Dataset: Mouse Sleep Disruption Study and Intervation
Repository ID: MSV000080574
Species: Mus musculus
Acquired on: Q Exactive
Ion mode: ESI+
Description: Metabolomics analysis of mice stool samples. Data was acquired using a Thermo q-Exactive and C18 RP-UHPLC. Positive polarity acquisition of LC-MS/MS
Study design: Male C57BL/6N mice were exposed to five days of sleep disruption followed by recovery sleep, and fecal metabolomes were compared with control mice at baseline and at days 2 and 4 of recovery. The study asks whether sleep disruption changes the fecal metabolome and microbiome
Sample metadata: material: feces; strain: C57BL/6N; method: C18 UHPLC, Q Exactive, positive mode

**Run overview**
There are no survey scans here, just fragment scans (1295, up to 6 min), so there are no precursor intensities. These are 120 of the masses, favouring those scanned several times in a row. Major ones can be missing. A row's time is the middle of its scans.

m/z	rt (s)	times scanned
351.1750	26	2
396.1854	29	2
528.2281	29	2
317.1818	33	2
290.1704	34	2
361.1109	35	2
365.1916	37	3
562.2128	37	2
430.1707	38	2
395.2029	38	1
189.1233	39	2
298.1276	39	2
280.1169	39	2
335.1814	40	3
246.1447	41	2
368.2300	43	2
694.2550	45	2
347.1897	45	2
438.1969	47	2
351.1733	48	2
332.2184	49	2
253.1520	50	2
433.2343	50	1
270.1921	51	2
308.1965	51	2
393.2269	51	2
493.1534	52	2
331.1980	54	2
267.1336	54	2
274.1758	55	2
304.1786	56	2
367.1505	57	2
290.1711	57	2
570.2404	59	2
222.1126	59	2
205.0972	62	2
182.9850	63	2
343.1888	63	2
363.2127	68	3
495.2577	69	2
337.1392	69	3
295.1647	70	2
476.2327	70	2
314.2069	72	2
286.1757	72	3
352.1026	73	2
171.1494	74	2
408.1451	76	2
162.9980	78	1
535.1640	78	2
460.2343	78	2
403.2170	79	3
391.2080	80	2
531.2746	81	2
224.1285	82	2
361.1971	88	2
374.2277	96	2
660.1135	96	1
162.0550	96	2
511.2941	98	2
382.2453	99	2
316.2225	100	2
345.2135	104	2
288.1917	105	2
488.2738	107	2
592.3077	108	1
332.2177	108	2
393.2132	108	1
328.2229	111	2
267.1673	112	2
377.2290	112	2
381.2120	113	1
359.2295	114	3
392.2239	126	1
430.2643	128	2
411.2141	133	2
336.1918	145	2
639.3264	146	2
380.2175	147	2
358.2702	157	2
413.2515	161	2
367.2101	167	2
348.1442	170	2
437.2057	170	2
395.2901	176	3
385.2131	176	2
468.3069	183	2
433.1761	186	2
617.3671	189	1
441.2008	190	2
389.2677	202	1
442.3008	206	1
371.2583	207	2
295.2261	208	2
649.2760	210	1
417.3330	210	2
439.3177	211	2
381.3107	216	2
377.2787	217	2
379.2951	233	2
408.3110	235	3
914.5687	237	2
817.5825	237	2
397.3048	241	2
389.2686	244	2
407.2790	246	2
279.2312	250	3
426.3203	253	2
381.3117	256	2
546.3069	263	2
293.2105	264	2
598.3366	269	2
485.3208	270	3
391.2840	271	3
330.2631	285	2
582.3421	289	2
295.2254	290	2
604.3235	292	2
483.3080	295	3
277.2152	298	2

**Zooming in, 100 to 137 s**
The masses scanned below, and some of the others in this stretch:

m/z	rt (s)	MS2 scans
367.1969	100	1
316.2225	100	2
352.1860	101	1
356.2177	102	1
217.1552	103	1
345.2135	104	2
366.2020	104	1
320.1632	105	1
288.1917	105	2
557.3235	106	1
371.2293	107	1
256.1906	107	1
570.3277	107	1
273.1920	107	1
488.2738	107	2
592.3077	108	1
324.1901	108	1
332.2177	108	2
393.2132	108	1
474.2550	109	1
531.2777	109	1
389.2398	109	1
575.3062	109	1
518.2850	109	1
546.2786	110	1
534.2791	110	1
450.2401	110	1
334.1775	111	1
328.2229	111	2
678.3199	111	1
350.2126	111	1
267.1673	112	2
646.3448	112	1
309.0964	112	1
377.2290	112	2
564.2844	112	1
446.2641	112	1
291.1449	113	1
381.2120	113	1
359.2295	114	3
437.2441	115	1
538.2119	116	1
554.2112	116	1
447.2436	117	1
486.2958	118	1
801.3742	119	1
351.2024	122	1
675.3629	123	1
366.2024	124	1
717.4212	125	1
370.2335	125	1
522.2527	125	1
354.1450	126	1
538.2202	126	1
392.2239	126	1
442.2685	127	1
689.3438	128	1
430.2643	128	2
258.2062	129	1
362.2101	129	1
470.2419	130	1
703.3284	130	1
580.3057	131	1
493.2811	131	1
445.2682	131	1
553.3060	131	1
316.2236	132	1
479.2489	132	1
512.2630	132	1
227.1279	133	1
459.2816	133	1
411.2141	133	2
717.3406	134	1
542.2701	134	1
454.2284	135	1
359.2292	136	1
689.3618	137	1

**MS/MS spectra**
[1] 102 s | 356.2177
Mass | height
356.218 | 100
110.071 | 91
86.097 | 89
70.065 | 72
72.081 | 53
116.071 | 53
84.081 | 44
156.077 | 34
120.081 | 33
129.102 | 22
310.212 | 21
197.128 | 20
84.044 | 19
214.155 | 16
The ion is C17H30N3O5+.
Peak formulas, by exact mass: 356.218 precursor; 310.212 C16H28N3O3+ (loss of CH2O2); 214.155 C10H20N3O2+; 197.128 C10H17N2O2+; 156.077 C6H10N3O2+; 129.102 C6H13N2O+; 116.071 C5H10NO2+; 110.071 C5H8N3+; 86.097 C5H12N+; 84.081 C5H10N+; 84.044 C4H6NO+; 72.081 C4H10N+; 70.065 C4H8N+

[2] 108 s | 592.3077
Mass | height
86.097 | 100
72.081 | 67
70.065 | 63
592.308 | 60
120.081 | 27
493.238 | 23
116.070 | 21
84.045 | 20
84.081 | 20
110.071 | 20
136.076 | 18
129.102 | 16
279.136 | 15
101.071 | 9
Ion C25H43N7NaO8+, likely [M+Na]+ of C25H43N7O8; structure open. This ion alone may not settle the call.
Peak formulas, by exact mass: 592.308 precursor; 136.076 C8H10NO+; 129.102 C6H13N2O+; 116.070 C5H10NO2+; 110.071 C5H8N3+; 101.071 C4H9N2O+; 86.097 C5H12N+; 84.081 C5H10N+; 84.045 C4H6NO+; 72.081 C4H10N+; 70.065 C4H8N+

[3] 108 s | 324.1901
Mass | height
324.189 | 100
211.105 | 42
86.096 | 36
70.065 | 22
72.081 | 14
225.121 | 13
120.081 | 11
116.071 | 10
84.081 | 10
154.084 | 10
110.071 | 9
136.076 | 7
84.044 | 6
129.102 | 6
Ion C14H27N3NaO4+, likely [M+Na]+ of C14H27N3O4; structure open.
Peak formulas, by exact mass: 324.189 precursor; 225.121 C9H18N2NaO3+ (loss of C5H9NO); 211.105 C8H16N2NaO3+; 154.084 C6H13NNaO2+; 136.076 C8H10NO+; 129.102 C6H13N2O+; 116.071 C5H10NO2+; 110.071 C5H8N3+; 86.096 C5H12N+; 84.081 C5H10N+; 84.044 C4H6NO+; 72.081 C4H10N+; 70.065 C4H8N+

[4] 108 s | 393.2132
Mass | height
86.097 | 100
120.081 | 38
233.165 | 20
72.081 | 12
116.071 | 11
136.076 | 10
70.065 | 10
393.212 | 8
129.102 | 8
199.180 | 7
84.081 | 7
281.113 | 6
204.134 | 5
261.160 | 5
[M+H]+ of C19H28N4O5; a weak lead is Leu-Phe-Asn, CC(C)CC(N)C(=O)NC(Cc1ccccc1)C(=O)NC(CC(N)=O)C(=O)O or something close to it. Class: Polypeptides.
Peak formulas, by exact mass: 393.212 precursor; 281.113 C13H17N2O5+; 261.160 C15H21N2O2+; 233.165 C14H21N2O+; 204.134 C8H18N3O3+; 199.180 C11H23N2O+; 136.076 C8H10NO+; 129.102 C6H13N2O+; 116.071 C5H10NO2+; 86.097 C5H12N+; 84.081 C5H10N+; 72.081 C4H10N+; 70.065 C4H8N+

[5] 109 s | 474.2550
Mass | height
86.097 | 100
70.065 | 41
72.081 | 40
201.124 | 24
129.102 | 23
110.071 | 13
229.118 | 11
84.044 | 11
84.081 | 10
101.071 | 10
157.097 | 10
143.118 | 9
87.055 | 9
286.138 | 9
Ion C20H36N5O8+, likely [M+H]+ of C20H35N5O8; structure open. A better scan would help confirm this.
Peak formulas, by exact mass: 286.138 C12H20N3O5+; 229.118 C10H17N2O4+; 201.124 C9H17N2O3+; 157.097 C7H13N2O2+; 143.118 C7H15N2O+; 129.102 C6H13N2O+; 110.071 C5H8N3+; 101.071 C4H9N2O+; 87.055 C3H7N2O+; 86.097 C5H12N+; 84.081 C5H10N+; 84.044 C4H6NO+; 72.081 C4H10N+; 70.065 C4H8N+

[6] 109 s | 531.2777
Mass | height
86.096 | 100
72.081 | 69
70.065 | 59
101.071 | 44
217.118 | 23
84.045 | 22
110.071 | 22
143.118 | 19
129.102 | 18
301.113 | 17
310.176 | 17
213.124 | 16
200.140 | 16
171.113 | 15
Ion C22H39N6O9+, likely [M+H]+ of C22H38N6O9; structure open. Class: Polypeptides. A better scan would help confirm this.
Peak formulas, by exact mass: 310.176 C15H24N3O4+; 301.113 C11H17N4O6+; 213.124 C10H17N2O3+; 200.140 C9H18N3O2+; 171.113 C8H15N2O2+; 143.118 C7H15N2O+; 129.102 C6H13N2O+; 110.071 C5H8N3+; 101.071 C4H9N2O+; 86.096 C5H12N+; 84.045 C4H6NO+; 72.081 C4H10N+; 70.065 C4H8N+

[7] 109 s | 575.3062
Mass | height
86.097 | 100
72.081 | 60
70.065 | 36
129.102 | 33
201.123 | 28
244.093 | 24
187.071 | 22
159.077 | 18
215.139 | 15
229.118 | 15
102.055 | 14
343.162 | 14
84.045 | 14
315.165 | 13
Ion C24H43N6O10+, likely [M+H]+ of C24H42N6O10; structure open. A better scan would help confirm this.
Peak formulas, by exact mass: 244.093 C9H14N3O5+; 229.118 C10H17N2O4+; 215.139 C10H19N2O3+; 201.123 C9H17N2O3+; 187.071 C7H11N2O4+; 159.077 C6H11N2O3+; 129.102 C6H13N2O+; 102.055 C4H8NO2+; 86.097 C5H12N+; 84.045 C4H6NO+; 72.081 C4H10N+; 70.065 C4H8N+

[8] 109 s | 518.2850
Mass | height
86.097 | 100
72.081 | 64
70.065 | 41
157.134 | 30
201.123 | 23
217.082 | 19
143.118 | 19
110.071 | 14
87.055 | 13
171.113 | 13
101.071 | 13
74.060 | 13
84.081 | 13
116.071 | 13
Tentative composition C22H40N5O9+. A better scan would help confirm this.
Peak formulas, by exact mass: 217.082 C8H13N2O5+; 201.123 C9H17N2O3+; 171.113 C8H15N2O2+; 157.134 C8H17N2O+; 143.118 C7H15N2O+; 116.071 C5H10NO2+; 110.071 C5H8N3+; 101.071 C4H9N2O+; 87.055 C3H7N2O+; 86.097 C5H12N+; 84.081 C5H10N+; 74.060 C3H8NO+; 72.081 C4H10N+; 70.065 C4H8N+

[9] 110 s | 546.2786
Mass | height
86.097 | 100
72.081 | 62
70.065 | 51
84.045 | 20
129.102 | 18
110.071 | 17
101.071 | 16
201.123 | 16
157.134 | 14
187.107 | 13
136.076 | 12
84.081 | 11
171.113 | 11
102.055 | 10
Tentative composition C23H40N5O10+. A better scan would help confirm this.
Peak formulas, by exact mass: 201.123 C9H17N2O3+; 187.107 C8H15N2O3+; 171.113 C8H15N2O2+; 157.134 C8H17N2O+; 136.076 C8H10NO+; 129.102 C6H13N2O+; 110.071 C5H8N3+; 102.055 C4H8NO2+; 101.071 C4H9N2O+; 86.097 C5H12N+; 84.081 C5H10N+; 84.045 C4H6NO+; 72.081 C4H10N+; 70.065 C4H8N+

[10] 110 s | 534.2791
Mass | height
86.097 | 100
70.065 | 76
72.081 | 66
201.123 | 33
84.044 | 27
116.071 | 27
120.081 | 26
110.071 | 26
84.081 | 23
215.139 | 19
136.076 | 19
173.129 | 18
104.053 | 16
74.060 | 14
Ion C22H40N5O10+, likely [M+H]+ of C22H39N5O10; structure open.
Peak formulas, by exact mass: 215.139 C10H19N2O3+; 201.123 C9H17N2O3+; 173.129 C8H17N2O2+; 136.076 C8H10NO+; 116.071 C5H10NO2+; 110.071 C5H8N3+; 86.097 C5H12N+; 84.081 C5H10N+; 84.044 C4H6NO+; 74.060 C3H8NO+; 72.081 C4H10N+; 70.065 C4H8N+

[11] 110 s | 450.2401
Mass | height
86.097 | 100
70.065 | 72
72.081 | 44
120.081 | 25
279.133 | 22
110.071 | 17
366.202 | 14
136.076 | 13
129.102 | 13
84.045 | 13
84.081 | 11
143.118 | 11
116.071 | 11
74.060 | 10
Tentative composition C22H33N4O6+. The selected precursor is its M+1 isotope peak.

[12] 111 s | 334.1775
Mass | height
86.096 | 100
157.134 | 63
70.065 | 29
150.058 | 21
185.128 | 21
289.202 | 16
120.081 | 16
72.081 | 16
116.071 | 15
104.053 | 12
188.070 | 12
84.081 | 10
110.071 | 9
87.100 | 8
[M+H]+ of C14H27N3O4S; a weak lead is Ala-Leu-Met, CSCCC(NC(=O)C(CC(C)C)NC(=O)C(C)N)C(=O)O or something close to it.
Candidates for C14H27N3O4S [M+H]+, with the chance of each: Ala-Leu-Met, CSCCC(NC(=O)C(CC(C)C)NC(=O)C(C)N)C(=O)O 0.20; Ala-Ile-Met, CCC(C)C(NC(=O)C(C)N)C(=O)NC(CCSC)C(=O)O 0.12; not listed 0.68
Peak formulas, by exact mass: 185.128 C9H17N2O2+; 157.134 C8H17N2O+; 150.058 C5H12NO2S+; 116.071 C5H10NO2+; 110.071 C5H8N3+; 104.053 C4H10NS+; 86.096 C5H12N+; 84.081 C5H10N+; 72.081 C4H10N+; 70.065 C4H8N+

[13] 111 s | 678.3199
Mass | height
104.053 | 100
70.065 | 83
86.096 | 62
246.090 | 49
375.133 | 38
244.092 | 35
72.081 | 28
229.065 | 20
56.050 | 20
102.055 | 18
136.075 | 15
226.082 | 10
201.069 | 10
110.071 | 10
Fragments with one fitting formula: 102.055 C4H8NO2+, 86.096 C5H12N+, 72.081 C4H10N+, 70.065 C4H8N+, 56.050 C3H6N+. Possible markers: 86.096 (leucine or isoleucine immonium), 70.065 (proline immonium). No formula scored well. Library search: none.

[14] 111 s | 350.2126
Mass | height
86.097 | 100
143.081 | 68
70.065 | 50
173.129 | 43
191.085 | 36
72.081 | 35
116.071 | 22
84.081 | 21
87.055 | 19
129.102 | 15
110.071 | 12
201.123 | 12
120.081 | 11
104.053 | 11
Fragments with one fitting formula: 143.081 C6H11N2O2+, 116.071 C5H10NO2+, 87.055 C3H7N2O+, 86.097 C5H12N+, 84.081 C5H10N+, 72.081 C4H10N+, 70.065 C4H8N+. Possible markers: 86.097 (leucine or isoleucine immonium), 84.081 (lysine or pipecolate immonium), 70.065 (proline immonium). No formula scored well. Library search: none.

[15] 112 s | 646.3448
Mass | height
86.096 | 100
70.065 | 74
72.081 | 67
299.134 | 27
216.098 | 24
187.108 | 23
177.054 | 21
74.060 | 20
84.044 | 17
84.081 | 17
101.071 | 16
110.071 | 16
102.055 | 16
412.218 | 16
Fragments with one fitting formula: 102.055 C4H8NO2+, 101.071 C4H9N2O+, 86.096 C5H12N+, 84.081 C5H10N+, 84.044 C4H6NO+, 74.060 C3H8NO+, 72.081 C4H10N+, 70.065 C4H8N+. Possible markers: 86.096 (leucine or isoleucine immonium), 84.081 (lysine or pipecolate immonium), 84.044 (glutamate or glutamine fragment). No formula scored well. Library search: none.

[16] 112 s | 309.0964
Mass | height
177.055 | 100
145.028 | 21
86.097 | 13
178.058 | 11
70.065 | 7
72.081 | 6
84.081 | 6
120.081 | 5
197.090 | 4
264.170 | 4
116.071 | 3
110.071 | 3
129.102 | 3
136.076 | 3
Neutral losses: C5H8O4 to 177.055. Fragments with one fitting formula: 86.097 C5H12N+, 84.081 C5H10N+, 72.081 C4H10N+, 70.065 C4H8N+. No formula scored well. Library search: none.

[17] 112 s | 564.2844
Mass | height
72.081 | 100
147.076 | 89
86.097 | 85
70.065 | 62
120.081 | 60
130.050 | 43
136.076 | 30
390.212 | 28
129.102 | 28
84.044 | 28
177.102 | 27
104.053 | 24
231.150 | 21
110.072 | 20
Tentative composition C23H42N5O11+. This ion alone may not settle the call.
Peak formulas, by exact mass: 390.212 C18H32NO8+; 231.150 C14H19N2O+; 177.102 C10H13N2O+; 147.076 C5H11N2O3+; 136.076 C8H10NO+; 130.050 C5H8NO3+; 129.102 C6H13N2O+; 110.072 C5H8N3+; 86.097 C5H12N+; 84.044 C4H6NO+; 72.081 C4H10N+; 70.065 C4H8N+

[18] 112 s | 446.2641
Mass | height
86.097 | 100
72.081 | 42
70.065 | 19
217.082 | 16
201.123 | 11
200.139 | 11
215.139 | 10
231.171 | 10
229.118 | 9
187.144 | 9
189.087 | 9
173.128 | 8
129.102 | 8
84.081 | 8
Tentative composition C19H36N5O7+.
Peak formulas, by exact mass: 231.171 C11H23N2O3+; 229.118 C10H17N2O4+; 217.082 C8H13N2O5+; 215.139 C10H19N2O3+; 201.123 C9H17N2O3+; 200.139 C9H18N3O2+; 189.087 C7H13N2O4+; 187.144 C9H19N2O2+; 173.128 C8H17N2O2+; 129.102 C6H13N2O+; 86.097 C5H12N+; 84.081 C5H10N+; 72.081 C4H10N+; 70.065 C4H8N+

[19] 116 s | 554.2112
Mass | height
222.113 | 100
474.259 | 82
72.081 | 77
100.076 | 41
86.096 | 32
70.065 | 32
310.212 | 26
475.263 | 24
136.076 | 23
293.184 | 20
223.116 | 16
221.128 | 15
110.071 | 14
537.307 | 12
Fragments with one fitting formula: 86.096 C5H12N+, 72.081 C4H10N+, 70.065 C4H8N+. Possible markers: 86.096 (leucine or isoleucine immonium), 70.065 (proline immonium). No formula scored well. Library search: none.

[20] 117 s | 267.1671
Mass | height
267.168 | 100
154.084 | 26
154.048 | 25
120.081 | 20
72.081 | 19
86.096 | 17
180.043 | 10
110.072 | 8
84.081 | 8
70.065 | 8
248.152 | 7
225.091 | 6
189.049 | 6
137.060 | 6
Ion C12H24N2NaO3+, likely [M+Na]+ of C12H24N2O3; structure open. Class: Carboxylic acids and derivatives.
Peak formulas, by exact mass: 267.168 precursor; 154.084 C6H13NNaO2+; 154.048 C5H9NNaO3+; 137.060 C8H9O2+; 86.096 C5H12N+; 84.081 C5H10N+; 72.081 C4H10N+; 70.065 C4H8N+

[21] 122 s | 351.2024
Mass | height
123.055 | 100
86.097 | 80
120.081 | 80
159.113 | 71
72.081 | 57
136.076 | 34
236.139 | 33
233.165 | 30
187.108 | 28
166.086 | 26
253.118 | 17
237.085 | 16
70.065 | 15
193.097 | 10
Fragments with one fitting formula: 86.097 C5H12N+, 72.081 C4H10N+, 70.065 C4H8N+. Possible markers: 86.097 (leucine or isoleucine immonium), 70.065 (proline immonium). Ranked ion formulas (unconfirmed): C17H27N4O4+, score 0.24. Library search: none.

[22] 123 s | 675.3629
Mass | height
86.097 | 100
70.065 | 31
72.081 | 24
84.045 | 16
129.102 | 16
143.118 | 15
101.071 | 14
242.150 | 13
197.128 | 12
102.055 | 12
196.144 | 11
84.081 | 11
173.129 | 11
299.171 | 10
Fragments with one fitting formula: 102.055 C4H8NO2+, 101.071 C4H9N2O+, 86.097 C5H12N+, 84.081 C5H10N+, 84.045 C4H6NO+, 72.081 C4H10N+, 70.065 C4H8N+. Possible markers: 86.097 (leucine or isoleucine immonium), 84.045 (glutamate or glutamine fragment), 70.065 (proline immonium). No formula scored well. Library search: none.

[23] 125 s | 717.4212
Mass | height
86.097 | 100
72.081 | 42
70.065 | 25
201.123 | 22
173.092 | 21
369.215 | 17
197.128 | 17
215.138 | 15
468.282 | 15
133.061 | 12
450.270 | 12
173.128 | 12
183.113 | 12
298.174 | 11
Tentative composition C36H57N6O9+. The call may need more than this one scan.
Peak formulas, by exact mass: 468.282 C22H38N5O6+; 215.138 C10H19N2O3+; 201.123 C9H17N2O3+; 197.128 C10H17N2O2+; 183.113 C9H15N2O2+; 173.128 C8H17N2O2+; 173.092 C7H13N2O3+; 133.061 C4H9N2O3+; 86.097 C5H12N+; 72.081 C4H10N+; 70.065 C4H8N+

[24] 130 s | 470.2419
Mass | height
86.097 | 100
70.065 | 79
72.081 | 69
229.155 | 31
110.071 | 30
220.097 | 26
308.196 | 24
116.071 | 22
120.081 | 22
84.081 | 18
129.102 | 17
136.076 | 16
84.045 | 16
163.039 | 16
Fragments with one fitting formula: 136.076 C8H10NO+, 116.071 C5H10NO2+, 86.097 C5H12N+, 84.081 C5H10N+, 84.045 C4H6NO+, 72.081 C4H10N+, 70.065 C4H8N+. Possible markers: 136.076 (tyrosine immonium), 86.097 (leucine or isoleucine immonium), 84.081 (lysine or pipecolate immonium). No formula scored well. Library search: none.

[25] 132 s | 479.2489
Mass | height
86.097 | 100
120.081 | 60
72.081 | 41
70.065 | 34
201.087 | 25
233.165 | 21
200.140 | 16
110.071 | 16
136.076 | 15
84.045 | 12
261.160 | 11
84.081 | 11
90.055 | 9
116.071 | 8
Ion C23H35N4O7+, likely [M+H]+ of C23H34N4O7; structure open.
Peak formulas, by exact mass: 261.160 C15H21N2O2+; 233.165 C14H21N2O+; 201.087 C8H13N2O4+; 200.140 C9H18N3O2+; 136.076 C8H10NO+; 116.071 C5H10NO2+; 110.071 C5H8N3+; 90.055 C3H8NO2+; 86.097 C5H12N+; 84.081 C5H10N+; 84.045 C4H6NO+; 72.081 C4H10N+; 70.065 C4H8N+

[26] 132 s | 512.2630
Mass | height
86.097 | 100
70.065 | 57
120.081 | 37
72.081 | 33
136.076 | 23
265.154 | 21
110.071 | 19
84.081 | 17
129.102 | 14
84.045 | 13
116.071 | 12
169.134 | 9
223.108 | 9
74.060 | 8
Fragments with one fitting formula: 169.134 C9H17N2O+, 116.071 C5H10NO2+, 86.097 C5H12N+, 84.081 C5H10N+, 84.045 C4H6NO+, 74.060 C3H8NO+, 72.081 C4H10N+, 70.065 C4H8N+. Possible markers: 86.097 (leucine or isoleucine immonium), 84.081 (lysine or pipecolate immonium), 70.065 (proline immonium). No formula scored well. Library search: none.

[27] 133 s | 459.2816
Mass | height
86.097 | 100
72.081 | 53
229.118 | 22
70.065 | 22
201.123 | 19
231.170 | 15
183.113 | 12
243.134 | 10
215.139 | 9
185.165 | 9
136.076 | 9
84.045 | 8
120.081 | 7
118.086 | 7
Ion C21H39N4O7+, likely [M+H]+ of C21H38N4O7; structure open. Class: Polypeptides.
Candidates for C21H38N4O7 [M+H]+, with the chance of each: CC(C)CC(NC(=O)C(NC(=O)C(N)CCC(=O)O)C(C)C)C(=O)NC(C(=O)O)C(C)C (in silico) 0.16; not listed 0.84
Peak formulas, by exact mass: 243.134 C11H19N2O4+; 231.170 C11H23N2O3+; 229.118 C10H17N2O4+; 215.139 C10H19N2O3+; 201.123 C9H17N2O3+; 185.165 C10H21N2O+; 183.113 C9H15N2O2+; 136.076 C8H10NO+; 118.086 C5H12NO2+; 86.097 C5H12N+; 84.045 C4H6NO+; 72.081 C4H10N+; 70.065 C4H8N+

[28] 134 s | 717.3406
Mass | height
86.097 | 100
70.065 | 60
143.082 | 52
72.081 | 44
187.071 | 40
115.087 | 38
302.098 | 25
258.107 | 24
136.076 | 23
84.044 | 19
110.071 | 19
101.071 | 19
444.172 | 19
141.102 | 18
Precursor ion composition C28H53N4O17+; no structure assigned.
Peak formulas, by exact mass: 444.172 C16H30NO13+; 258.107 C10H16N3O5+; 187.071 C7H11N2O4+; 143.082 C6H11N2O2+; 141.102 C7H13N2O+; 136.076 C8H10NO+; 115.087 C5H11N2O+; 110.071 C5H8N3+; 101.071 C4H9N2O+; 86.097 C5H12N+; 84.044 C4H6NO+; 72.081 C4H10N+; 70.065 C4H8N+

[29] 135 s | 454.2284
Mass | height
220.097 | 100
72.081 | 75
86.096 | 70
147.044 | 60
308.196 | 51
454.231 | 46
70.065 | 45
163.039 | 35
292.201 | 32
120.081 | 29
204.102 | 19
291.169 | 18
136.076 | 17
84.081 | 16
Fragments with one fitting formula: 136.076 C8H10NO+, 86.096 C5H12N+, 84.081 C5H10N+, 72.081 C4H10N+, 70.065 C4H8N+. Possible markers: 136.076 (tyrosine immonium), 86.096 (leucine or isoleucine immonium), 84.081 (lysine or pipecolate immonium). No formula scored well. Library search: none.

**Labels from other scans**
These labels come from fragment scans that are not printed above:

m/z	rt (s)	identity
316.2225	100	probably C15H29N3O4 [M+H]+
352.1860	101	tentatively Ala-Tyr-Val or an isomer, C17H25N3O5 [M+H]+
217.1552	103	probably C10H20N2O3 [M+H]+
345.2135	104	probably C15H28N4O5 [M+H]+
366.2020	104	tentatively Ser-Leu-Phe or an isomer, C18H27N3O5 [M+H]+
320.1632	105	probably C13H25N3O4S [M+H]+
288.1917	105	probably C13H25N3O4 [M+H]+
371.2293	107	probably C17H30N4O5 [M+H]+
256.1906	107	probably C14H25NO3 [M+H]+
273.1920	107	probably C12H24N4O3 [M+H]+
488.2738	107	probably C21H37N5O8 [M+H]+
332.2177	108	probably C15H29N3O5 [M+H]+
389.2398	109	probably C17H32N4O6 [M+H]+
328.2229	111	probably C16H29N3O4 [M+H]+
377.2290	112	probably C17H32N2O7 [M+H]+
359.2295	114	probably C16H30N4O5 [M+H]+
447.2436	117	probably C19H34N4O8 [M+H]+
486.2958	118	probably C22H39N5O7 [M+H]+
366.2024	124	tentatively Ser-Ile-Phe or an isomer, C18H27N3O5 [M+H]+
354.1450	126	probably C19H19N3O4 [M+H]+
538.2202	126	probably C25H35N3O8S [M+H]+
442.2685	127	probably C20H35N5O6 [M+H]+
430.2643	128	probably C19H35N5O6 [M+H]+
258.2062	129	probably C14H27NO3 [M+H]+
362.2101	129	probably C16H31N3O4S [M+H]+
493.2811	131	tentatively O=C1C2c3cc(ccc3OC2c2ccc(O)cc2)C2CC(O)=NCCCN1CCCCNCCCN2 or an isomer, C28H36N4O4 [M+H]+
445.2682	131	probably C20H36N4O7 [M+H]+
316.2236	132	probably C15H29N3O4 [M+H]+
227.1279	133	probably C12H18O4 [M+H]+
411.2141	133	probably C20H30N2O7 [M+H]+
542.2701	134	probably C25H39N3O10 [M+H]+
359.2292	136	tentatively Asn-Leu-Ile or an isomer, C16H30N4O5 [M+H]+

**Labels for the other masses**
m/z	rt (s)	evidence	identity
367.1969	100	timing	probably [M+Na]+ of the molecule that gives 345.2135 (C15H28N4O5)
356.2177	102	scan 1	C17H30N3O5+
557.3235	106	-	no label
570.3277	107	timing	probably [M+H]+ of the molecule that gives 592.3077 (C25H43N7O8)
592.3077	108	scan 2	probably C25H43N7O8 [M+Na]+
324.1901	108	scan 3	probably C14H27N3O4 [M+Na]+
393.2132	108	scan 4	tentatively Leu-Phe-Asn or an isomer, C19H28N4O5 [M+H]+
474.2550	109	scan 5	probably C20H35N5O8 [M+H]+
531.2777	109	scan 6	probably C22H38N6O9 [M+H]+
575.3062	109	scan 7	probably C24H42N6O10 [M+H]+
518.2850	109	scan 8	tentatively C22H40N5O9+
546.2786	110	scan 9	tentatively C23H40N5O10+
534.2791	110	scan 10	probably C22H39N5O10 [M+H]+
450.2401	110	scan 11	perhaps an isotope peak of C22H33N4O6+
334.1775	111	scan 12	tentatively Ala-Leu-Met or an isomer, C14H27N3O4S [M+H]+
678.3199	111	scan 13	no label
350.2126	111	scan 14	no label
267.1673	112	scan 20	probably C12H24N2O3 [M+Na]+
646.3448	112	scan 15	no label
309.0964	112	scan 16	no label
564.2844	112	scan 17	tentatively C23H42N5O11+
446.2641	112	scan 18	tentatively C19H36N5O7+
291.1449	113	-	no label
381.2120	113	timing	probably [M+Na]+ of the molecule that gives 359.2295 (C16H30N4O5)
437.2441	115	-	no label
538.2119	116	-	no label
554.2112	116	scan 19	no label
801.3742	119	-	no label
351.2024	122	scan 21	no label
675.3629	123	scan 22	no label
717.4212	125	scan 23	tentatively C36H57N6O9+
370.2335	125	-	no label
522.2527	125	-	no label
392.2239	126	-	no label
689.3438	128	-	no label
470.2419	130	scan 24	no label
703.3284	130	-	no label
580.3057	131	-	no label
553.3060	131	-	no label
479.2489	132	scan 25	probably C23H34N4O7 [M+H]+
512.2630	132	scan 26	no label
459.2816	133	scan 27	probably C21H38N4O7 [M+H]+
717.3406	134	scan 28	C28H53N4O17+
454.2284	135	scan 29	no label
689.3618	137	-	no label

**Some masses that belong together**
- At 104 s, 2 masses probably come from one molecule, C15H28N4O5: 345.2135 [M+H]+ and 367.1969 [M+Na]+.
- At 108 s, 2 masses probably come from one molecule, C25H43N7O8: 592.3077 [M+Na]+ and 570.3277 [M+H]+.
- At 114 s, 2 masses probably come from one molecule, C16H30N4O5: 359.2295 [M+H]+ and 381.2120 [M+Na]+.